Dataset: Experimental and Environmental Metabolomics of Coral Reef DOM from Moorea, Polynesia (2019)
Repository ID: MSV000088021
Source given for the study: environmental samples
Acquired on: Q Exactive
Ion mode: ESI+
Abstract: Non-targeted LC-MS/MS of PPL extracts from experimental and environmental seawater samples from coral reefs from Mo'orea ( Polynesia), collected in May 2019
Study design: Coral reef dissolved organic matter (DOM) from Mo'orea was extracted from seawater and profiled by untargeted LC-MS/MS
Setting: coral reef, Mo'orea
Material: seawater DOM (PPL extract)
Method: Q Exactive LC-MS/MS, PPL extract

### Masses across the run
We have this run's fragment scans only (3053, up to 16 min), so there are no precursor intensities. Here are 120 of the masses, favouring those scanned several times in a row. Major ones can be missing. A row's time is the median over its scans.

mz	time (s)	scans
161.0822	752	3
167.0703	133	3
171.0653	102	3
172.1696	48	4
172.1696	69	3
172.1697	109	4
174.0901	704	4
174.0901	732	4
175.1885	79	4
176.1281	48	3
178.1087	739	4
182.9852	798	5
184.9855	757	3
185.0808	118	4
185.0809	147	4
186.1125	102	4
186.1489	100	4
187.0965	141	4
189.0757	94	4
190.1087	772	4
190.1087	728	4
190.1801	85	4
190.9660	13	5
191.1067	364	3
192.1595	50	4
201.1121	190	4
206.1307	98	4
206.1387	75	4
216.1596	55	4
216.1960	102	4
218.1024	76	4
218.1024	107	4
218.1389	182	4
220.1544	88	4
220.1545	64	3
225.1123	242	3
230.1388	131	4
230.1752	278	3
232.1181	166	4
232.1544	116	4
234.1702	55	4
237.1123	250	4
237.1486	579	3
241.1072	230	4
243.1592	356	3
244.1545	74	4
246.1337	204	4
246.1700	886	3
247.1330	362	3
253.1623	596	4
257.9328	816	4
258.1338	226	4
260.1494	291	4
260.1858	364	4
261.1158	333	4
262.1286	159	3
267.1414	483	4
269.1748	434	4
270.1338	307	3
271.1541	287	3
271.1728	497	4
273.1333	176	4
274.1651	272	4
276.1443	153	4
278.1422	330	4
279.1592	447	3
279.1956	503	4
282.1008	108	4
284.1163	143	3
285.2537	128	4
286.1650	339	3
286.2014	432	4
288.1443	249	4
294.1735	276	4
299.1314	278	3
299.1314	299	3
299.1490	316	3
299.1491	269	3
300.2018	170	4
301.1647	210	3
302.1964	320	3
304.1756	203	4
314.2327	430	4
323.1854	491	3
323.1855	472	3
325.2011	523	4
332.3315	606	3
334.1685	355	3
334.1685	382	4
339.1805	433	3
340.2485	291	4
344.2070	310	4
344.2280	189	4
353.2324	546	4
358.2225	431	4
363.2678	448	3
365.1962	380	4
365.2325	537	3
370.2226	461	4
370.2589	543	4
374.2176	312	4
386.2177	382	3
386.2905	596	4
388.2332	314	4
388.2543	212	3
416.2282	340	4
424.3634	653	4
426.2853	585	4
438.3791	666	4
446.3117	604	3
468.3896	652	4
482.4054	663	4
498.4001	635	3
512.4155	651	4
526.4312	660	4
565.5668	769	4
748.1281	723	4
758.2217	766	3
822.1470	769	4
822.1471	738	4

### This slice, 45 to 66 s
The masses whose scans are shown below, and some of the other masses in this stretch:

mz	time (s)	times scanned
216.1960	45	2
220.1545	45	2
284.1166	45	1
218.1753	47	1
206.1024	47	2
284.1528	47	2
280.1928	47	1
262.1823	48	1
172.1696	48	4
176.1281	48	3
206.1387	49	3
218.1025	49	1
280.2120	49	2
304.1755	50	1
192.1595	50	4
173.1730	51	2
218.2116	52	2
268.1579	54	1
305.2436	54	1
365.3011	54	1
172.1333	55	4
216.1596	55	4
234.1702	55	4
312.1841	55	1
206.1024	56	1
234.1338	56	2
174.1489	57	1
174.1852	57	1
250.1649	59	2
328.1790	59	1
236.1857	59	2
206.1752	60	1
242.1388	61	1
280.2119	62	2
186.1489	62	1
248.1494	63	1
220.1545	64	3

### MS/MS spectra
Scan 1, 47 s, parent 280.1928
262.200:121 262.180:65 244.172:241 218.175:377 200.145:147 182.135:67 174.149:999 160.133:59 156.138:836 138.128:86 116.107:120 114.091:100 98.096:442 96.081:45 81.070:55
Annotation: Precursor loses 2 H2O to 244.172. By mass alone: 174.149 C9H20NO2+, 160.133 C8H18NO2+, 156.138 C9H18NO+, 116.107 C6H14NO+, 81.070 C6H9+.

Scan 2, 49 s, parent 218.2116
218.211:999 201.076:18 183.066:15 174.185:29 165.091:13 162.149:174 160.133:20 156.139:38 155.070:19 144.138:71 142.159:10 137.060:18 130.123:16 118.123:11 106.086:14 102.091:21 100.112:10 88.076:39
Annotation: Ion formula C12H28NO2+; adduct and structure open.
Annotated peaks:
88.076: C4H10NO+
100.112: C6H14N+
102.091: C5H12NO+
106.086: C4H12NO2+
118.123: C6H16NO+
130.123: C7H16NO+ (C5H12O lost)
142.159: C9H20N+ (C3H8O2 lost)
144.138: C8H18NO+ (C4H10O lost)
156.139: C9H18NO+
160.133: C8H18NO2+ (C4H10 lost)
162.149: C8H20NO2+ (C4H8 lost)
174.185: C10H24NO+ (C2H4O lost)
218.211: C12H28NO2+ precursor

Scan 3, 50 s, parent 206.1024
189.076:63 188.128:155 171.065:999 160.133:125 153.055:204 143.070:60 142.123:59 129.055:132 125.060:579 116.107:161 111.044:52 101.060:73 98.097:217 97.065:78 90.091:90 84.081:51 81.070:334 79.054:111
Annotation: Ion formula C8H16NO5+; adduct and structure open.
Annotated peaks:
79.054: C6H7+
81.070: C6H9+
97.065: C6H9O+
101.060: C5H9O2+
111.044: C6H7O2+
125.060: C7H9O2+
129.055: C6H9O3+ (C2H7NO2 lost)
143.070: C7H11O3+ (CH5NO2 lost)
153.055: C8H9O3+ (2 H2O + NH3 lost)
171.065: C8H11O4+ (H2O + NH3 lost)
189.076: C8H13O5+ (NH3 lost)

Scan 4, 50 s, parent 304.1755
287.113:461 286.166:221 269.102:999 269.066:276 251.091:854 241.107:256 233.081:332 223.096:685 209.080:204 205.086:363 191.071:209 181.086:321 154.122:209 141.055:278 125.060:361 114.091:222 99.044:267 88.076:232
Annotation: Best ion formula, uncertain: C14H26NO6+.
Annotated peaks:
99.044: C5H7O2+
125.060: C7H9O2+
141.055: C7H9O3+
154.122: C9H16NO+
191.071: C11H11O3+
205.086: C12H13O3+
209.080: C11H13O4+
223.096: C12H15O4+
241.107: C12H17O5+

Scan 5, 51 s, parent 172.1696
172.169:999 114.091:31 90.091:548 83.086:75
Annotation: Ion C10H22NO+, likely [M+H]+ of C10H21NO; structure open.
Annotated peaks:
83.086: C6H11+ (C4H11NO lost)
90.091: C4H12NO+ (C6H10 lost)
114.091: C6H12NO+ (C4H10 lost)
172.169: C10H22NO+ precursor

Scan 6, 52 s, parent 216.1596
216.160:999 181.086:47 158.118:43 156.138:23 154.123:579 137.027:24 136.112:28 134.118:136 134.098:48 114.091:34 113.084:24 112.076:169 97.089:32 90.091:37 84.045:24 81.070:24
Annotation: Ion formula C11H22NO3+; adduct and structure open.
Annotated peaks:
81.070: C6H9+
84.045: C4H6NO+
90.091: C4H12NO+
112.076: C6H10NO+
114.091: C6H12NO+
134.118: C6H16NO2+ (C5H6O lost)
136.112: C9H14N+
154.123: C9H16NO+ (C2H6O2 lost)
156.138: C9H18NO+ (C2H4O2 lost)
158.118: C8H16NO2+ (C3H6O lost)
216.160: C11H22NO3+ precursor

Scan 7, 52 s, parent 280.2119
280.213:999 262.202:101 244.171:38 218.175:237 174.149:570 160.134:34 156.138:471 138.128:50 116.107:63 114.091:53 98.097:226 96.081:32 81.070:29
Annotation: Ion formula C13H30NO5+; adduct and structure open.
Annotated peaks:
81.070: C6H9+
96.081: C6H10N+
98.097: C6H12N+
114.091: C6H12NO+
116.107: C6H14NO+
138.128: C9H16N+
160.134: C8H18NO2+
174.149: C9H20NO2+
218.175: C11H24NO3+ (C2H6O2 lost)
262.202: C13H28NO4+ (H2O lost)
280.213: C13H30NO5+ precursor

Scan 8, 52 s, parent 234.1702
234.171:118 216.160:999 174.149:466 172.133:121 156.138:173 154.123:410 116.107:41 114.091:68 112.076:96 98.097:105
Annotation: Ion C11H24NO4+, likely [M+H]+ of C11H23NO4; structure open.
Annotated peaks:
98.097: C6H12N+
112.076: C6H10NO+
114.091: C6H12NO+
116.107: C6H14NO+
154.123: C9H16NO+
156.138: C9H18NO+ (C2H6O3 lost)
172.133: C9H18NO2+ (C2H6O2 lost)
174.149: C9H20NO2+ (C2H4O2 lost)
216.160: C11H22NO3+ (H2O lost)
234.171: C11H24NO4+ precursor

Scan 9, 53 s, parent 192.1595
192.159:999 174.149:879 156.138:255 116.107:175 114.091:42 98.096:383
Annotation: Level 2: Triisopropanolamine | C9H21NO3 | [M+H]+ | CC(O)CN(CC(C)O)CC(C)O.
Annotated peaks:
98.096: C6H12N+
114.091: C6H12NO+
116.107: C6H14NO+ (C3H8O2 lost)
156.138: C9H18NO+ (2 H2O lost)
174.149: C9H20NO2+ (H2O lost)
192.159: C9H22NO3+ precursor

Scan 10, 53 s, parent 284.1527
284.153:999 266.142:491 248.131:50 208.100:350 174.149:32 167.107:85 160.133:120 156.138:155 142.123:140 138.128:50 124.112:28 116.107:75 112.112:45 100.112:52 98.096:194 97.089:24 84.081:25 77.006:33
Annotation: Best ion formula, uncertain: C11H26NO5S+.
Annotated peaks:
77.006: C2H5OS+
84.081: C5H10N+
98.096: C6H12N+
100.112: C6H14N+
112.112: C7H14N+
116.107: C6H14NO+
124.112: C8H14N+
138.128: C9H16N+
142.123: C8H16NO+
156.138: C9H18NO+
160.133: C8H18NO2+
167.107: C10H15O2+
174.149: C9H20NO2+
208.100: C8H18NO3S+ (C3H8O2 lost)
248.131: C11H22NO3S+ (2 H2O lost)
266.142: C11H24NO4S+ (H2O lost)
284.153: C11H26NO5S+ precursor

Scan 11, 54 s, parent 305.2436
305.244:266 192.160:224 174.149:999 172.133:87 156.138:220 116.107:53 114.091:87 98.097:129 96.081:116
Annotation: Ion C15H33N2O4+, likely [M+H]+ of C15H32N2O4; structure open.
Annotated peaks:
96.081: C6H10N+
98.097: C6H12N+
114.091: C6H12NO+
116.107: C6H14NO+
156.138: C9H18NO+
172.133: C9H18NO2+
174.149: C9H20NO2+
192.160: C9H22NO3+
305.244: C15H33N2O4+ precursor

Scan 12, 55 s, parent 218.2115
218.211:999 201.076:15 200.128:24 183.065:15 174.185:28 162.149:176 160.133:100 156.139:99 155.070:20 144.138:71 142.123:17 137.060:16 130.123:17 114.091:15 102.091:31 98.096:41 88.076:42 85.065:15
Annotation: Ion formula C12H28NO2+; adduct and structure open.
Annotated peaks:
85.065: C5H9O+
88.076: C4H10NO+
98.096: C6H12N+
102.091: C5H12NO+
114.091: C6H12NO+
130.123: C7H16NO+ (C5H12O lost)
144.138: C8H18NO+ (C4H10O lost)
156.139: C9H18NO+
160.133: C8H18NO2+ (C4H10 lost)
162.149: C8H20NO2+ (C4H8 lost)
174.185: C10H24NO+ (C2H4O lost)
218.211: C12H28NO2+ precursor

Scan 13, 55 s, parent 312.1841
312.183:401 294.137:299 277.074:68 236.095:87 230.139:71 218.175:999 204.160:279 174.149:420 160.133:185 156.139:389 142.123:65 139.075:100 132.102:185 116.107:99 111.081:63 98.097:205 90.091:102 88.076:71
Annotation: Ranked ion formulas (unconfirmed): C13H30NO5S+, score 0.62. Assuming C13H30NO5S+: assigned ions: 230.139 C11H20NO4+, 218.175 C11H24NO3+, 204.160 C10H22NO3+, 174.149 C9H20NO2+, 160.133 C8H18NO2+, 156.139 C9H18NO+, 142.123 C8H16NO+, 139.075 C8H11O2+, 132.102 C6H14NO2+, 116.107 C6H14NO+, 111.081 C7H11O+, 98.097 C6H12N+, 90.091 C4H12NO+, 88.076 C4H10NO+.

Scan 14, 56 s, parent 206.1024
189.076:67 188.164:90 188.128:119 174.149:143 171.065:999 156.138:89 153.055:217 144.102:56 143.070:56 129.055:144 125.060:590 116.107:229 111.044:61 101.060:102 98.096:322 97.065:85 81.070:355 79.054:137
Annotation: Ion formula C8H16NO5+; adduct and structure open.
Annotated peaks:
79.054: C6H7+
81.070: C6H9+
97.065: C6H9O+
101.060: C5H9O2+
111.044: C6H7O2+
125.060: C7H9O2+
129.055: C6H9O3+ (C2H7NO2 lost)
143.070: C7H11O3+ (CH5NO2 lost)
153.055: C8H9O3+ (2 H2O + NH3 lost)
171.065: C8H11O4+ (H2O + NH3 lost)
189.076: C8H13O5+ (NH3 lost)

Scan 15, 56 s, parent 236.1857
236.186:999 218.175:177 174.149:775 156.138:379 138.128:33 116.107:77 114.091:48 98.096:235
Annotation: Ion C11H26NO4+, likely [M+H]+ of C11H25NO4; structure open.
Annotated peaks:
98.096: C6H12N+
114.091: C6H12NO+
116.107: C6H14NO+
138.128: C9H16N+
156.138: C9H18NO+
174.149: C9H20NO2+ (C2H6O2 lost)
218.175: C11H24NO3+ (H2O lost)
236.186: C11H26NO4+ precursor
Possible structures for C11H25NO4 [M+H]+ (probability):
CC(O)CN(CC(C)O)CC(C)OCCO, p=0.38
not listed, p=0.62

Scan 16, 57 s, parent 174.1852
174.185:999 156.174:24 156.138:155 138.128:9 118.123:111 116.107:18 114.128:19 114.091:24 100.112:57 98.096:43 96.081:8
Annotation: Ion formula C10H24NO+; adduct and structure open. Likely class: Organonitrogen compounds. May be an in-source fragment.
Annotated peaks:
100.112: C6H14N+ (C4H10O lost)
114.128: C7H16N+ (C3H8O lost)
116.107: C6H14NO+ (C4H10 lost)
118.123: C6H16NO+ (C4H8 lost)
156.174: C10H22N+ (H2O lost)
174.185: C10H24NO+ precursor

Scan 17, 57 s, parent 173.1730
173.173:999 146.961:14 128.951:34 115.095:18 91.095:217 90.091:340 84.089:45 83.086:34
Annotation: Ion C10H22NO+, likely [M+H]+ of C10H21NO; structure open. The selected precursor is its M+1 isotope peak.

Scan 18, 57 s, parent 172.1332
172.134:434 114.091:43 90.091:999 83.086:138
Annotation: Ion formula C9H18NO2+; adduct and structure open.
Annotated peaks:
83.086: C6H11+ (C3H7NO2 lost)
90.091: C4H12NO+ (C5H6O lost)
114.091: C6H12NO+ (C3H6O lost)
172.134: C9H18NO2+ precursor

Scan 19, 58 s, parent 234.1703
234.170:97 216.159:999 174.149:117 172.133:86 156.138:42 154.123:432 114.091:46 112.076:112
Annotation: Ion C11H24NO4+, likely [M+H]+ of C11H23NO4; structure open.
Annotated peaks:
112.076: C6H10NO+
114.091: C6H12NO+
154.123: C9H16NO+
156.138: C9H18NO+ (C2H6O3 lost)
172.133: C9H18NO2+ (C2H6O2 lost)
174.149: C9H20NO2+ (C2H4O2 lost)
216.159: C11H22NO3+ (H2O lost)
234.170: C11H24NO4+ precursor

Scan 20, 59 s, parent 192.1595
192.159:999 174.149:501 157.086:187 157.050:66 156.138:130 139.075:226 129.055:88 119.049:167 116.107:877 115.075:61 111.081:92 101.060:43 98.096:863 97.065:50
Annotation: Ion C9H22NO3+, likely [M+H]+ of C9H21NO3; structure open.
Annotated peaks:
97.065: C6H9O+
98.096: C6H12N+
101.060: C5H9O2+
111.081: C7H11O+
115.075: C6H11O2+
116.107: C6H14NO+ (C3H8O2 lost)
156.138: C9H18NO+ (2 H2O lost)
174.149: C9H20NO2+ (H2O lost)
192.159: C9H22NO3+ precursor

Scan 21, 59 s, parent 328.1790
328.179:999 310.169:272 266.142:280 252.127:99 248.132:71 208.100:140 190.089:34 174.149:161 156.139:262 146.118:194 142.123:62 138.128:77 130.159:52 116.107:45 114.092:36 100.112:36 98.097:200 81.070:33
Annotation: Precursor loses H2O to 310.169. By mass alone: 174.149 C9H20NO2+, 156.139 C9H18NO+, 146.118 C7H16NO2+, 142.123 C8H16NO+, 138.128 C9H16N+, 130.159 C8H20N+, 116.107 C6H14NO+, 114.092 C6H12NO+, 100.112 C6H14N+, 98.097 C6H12N+, 81.070 C6H9+. Ranked ion formulas (unconfirmed): C13H30NO6S+, score 0.26.

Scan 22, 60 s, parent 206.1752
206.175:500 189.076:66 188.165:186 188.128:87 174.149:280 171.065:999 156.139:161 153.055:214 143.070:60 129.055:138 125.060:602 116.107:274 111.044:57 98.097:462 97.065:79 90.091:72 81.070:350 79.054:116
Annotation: Ion C10H24NO3+, likely [M+H]+ of C10H23NO3; structure open.

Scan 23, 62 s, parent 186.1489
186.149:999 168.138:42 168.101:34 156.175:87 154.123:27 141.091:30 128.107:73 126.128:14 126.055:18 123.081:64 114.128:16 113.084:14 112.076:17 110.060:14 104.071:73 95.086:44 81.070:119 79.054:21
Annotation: Ion C10H20NO2+, likely [M+H]+ of C10H19NO2; structure open.
Annotated peaks:
79.054: C6H7+
81.070: C6H9+
95.086: C7H11+ (C3H9NO2 lost)
104.071: C4H10NO2+ (C6H10 lost)
112.076: C6H10NO+ (C4H10O lost)
114.128: C7H16N+ (C3H4O2 lost)
126.128: C8H16N+ (C2H4O2 lost)
128.107: C7H14NO+ (C3H6O lost)
141.091: C8H13O2+ (C2H7N lost)
154.123: C9H16NO+ (CH4O lost)
168.138: C10H18NO+ (H2O lost)
186.149: C10H20NO2+ precursor

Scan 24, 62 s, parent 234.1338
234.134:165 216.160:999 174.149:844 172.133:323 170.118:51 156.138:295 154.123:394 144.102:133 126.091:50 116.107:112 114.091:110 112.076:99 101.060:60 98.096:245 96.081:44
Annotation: Ion formula C10H20NO5+; adduct and structure open. This scan alone may not settle the call.
Annotated peaks:
101.060: C5H9O2+
154.123: C9H16NO+ (CH4O4 lost)
156.138: C9H18NO+ (CH2O4 lost)
170.118: C9H16NO2+ (CH2O2 + H2O lost)
172.133: C9H18NO2+ (CH2O3 lost)
234.134: C10H20NO5+ precursor

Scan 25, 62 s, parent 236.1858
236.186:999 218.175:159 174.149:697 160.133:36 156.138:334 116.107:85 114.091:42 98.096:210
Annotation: Ion C11H26NO4+, likely [M+H]+ of C11H25NO4; structure open.
Annotated peaks:
98.096: C6H12N+
114.091: C6H12NO+
116.107: C6H14NO+
156.138: C9H18NO+
160.133: C8H18NO2+ (C3H8O2 lost)
174.149: C9H20NO2+ (C2H6O2 lost)
218.175: C11H24NO3+ (H2O lost)
236.186: C11H26NO4+ precursor
Possible structures for C11H25NO4 [M+H]+ (probability):
CC(O)CN(CC(C)O)CC(C)OCCO, p=0.38
not listed, p=0.62

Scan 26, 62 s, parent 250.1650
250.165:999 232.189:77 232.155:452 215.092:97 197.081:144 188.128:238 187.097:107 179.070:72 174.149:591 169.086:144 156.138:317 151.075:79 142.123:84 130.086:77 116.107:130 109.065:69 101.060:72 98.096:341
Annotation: Ion formula C11H24NO5+; adduct and structure open.
Annotated peaks:
98.096: C6H12N+
101.060: C5H9O2+
109.065: C7H9O+
116.107: C6H14NO+
130.086: C6H12NO2+
142.123: C8H16NO+
151.075: C9H11O2+
156.138: C9H18NO+ (C2H6O4 lost)
169.086: C9H13O3+
174.149: C9H20NO2+ (C2H4O3 lost)
187.097: C9H15O4+
188.128: C9H18NO3+ (C2H6O2 lost)
232.155: C11H22NO4+ (H2O lost)
250.165: C11H24NO5+ precursor

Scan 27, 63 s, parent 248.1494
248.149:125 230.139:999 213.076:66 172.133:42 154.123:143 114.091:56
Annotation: Ion C11H22NO5+, likely [M+H]+ of C11H21NO5; structure open.
Annotated peaks:
114.091: C6H12NO+
154.123: C9H16NO+ (C2H6O4 lost)
172.133: C9H18NO2+ (C2H4O3 lost)
230.139: C11H20NO4+ (H2O lost)
248.149: C11H22NO5+ precursor

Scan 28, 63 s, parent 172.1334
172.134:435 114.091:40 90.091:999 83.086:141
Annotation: Ion formula C9H18NO2+; adduct and structure open.
Annotated peaks:
83.086: C6H11+ (C3H7NO2 lost)
90.091: C4H12NO+ (C5H6O lost)
114.091: C6H12NO+ (C3H6O lost)
172.134: C9H18NO2+ precursor

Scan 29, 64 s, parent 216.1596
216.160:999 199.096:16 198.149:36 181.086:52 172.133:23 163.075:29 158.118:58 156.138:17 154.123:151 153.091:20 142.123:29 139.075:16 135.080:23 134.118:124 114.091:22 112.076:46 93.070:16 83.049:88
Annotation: Comes out with scan 8, and the two masses fit one molecule, C11H23NO4, as [M+H]+ there and [M+H-H2O]+ here. So this ion is probably C11H22NO3+.
Annotated peaks:
83.049: C5H7O+
93.070: C7H9+
112.076: C6H10NO+
114.091: C6H12NO+
134.118: C6H16NO2+ (C5H6O lost)
139.075: C8H11O2+
142.123: C8H16NO+ (C3H6O2 lost)
153.091: C9H13O2+
154.123: C9H16NO+ (C2H6O2 lost)
156.138: C9H18NO+ (C2H4O2 lost)
158.118: C8H16NO2+ (C3H6O lost)
172.133: C9H18NO2+ (C2H4O lost)
198.149: C11H20NO2+ (H2O lost)
216.160: C11H22NO3+ precursor

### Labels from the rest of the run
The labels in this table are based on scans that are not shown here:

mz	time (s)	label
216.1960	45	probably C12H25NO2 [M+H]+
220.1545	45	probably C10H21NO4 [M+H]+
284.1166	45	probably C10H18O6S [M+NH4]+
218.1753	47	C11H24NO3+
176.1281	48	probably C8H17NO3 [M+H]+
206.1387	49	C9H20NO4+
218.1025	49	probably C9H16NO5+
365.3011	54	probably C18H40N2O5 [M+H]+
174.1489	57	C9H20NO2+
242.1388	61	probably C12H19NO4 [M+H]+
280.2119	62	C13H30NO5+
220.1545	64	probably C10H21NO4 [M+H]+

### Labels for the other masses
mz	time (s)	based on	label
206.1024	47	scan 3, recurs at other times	C8H16NO5+ (perhaps background, or a peak's tail)
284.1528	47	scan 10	tentatively C11H26NO5S+
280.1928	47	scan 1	not assigned
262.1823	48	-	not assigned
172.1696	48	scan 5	probably C10H21NO [M+H]+
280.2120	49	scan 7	C13H30NO5+
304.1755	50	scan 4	tentatively C14H26NO6+
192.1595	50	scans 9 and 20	putatively Triisopropanolamine, C9H21NO3 [M+H]+, usually a lab contaminant
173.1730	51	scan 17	perhaps an isotope peak of C10H22NO+
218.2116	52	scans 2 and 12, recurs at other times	C12H28NO2+ (perhaps background, or a peak's tail)
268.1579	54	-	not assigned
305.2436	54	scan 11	probably C15H32N2O4 [M+H]+
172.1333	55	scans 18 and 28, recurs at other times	C9H18NO2+ (perhaps background, or a peak's tail)
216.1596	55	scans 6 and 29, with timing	probably [M+H-H2O]+ of the molecule that gives 234.1702 (C11H23NO4)
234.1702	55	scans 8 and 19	probably C11H23NO4 [M+H]+
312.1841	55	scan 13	not assigned
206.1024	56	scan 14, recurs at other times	C8H16NO5+ (perhaps background, or a peak's tail)
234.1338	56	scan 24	probably C10H20NO5+
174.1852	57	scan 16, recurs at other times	C10H24NO+ (perhaps background, or a peak's tail)
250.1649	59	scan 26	C11H24NO5+
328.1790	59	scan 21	not assigned
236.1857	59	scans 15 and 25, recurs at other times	probably C11H25NO4 [M+H]+ (perhaps background, or a peak's tail)
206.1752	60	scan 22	probably C10H23NO3 [M+H]+
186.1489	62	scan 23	probably C10H19NO2 [M+H]+
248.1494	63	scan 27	probably C11H21NO5 [M+H]+

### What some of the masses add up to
- At 55 s, 2 masses probably come from one molecule, C11H23NO4: 234.1702 [M+H]+ and 216.1596 [M+H-H2O]+.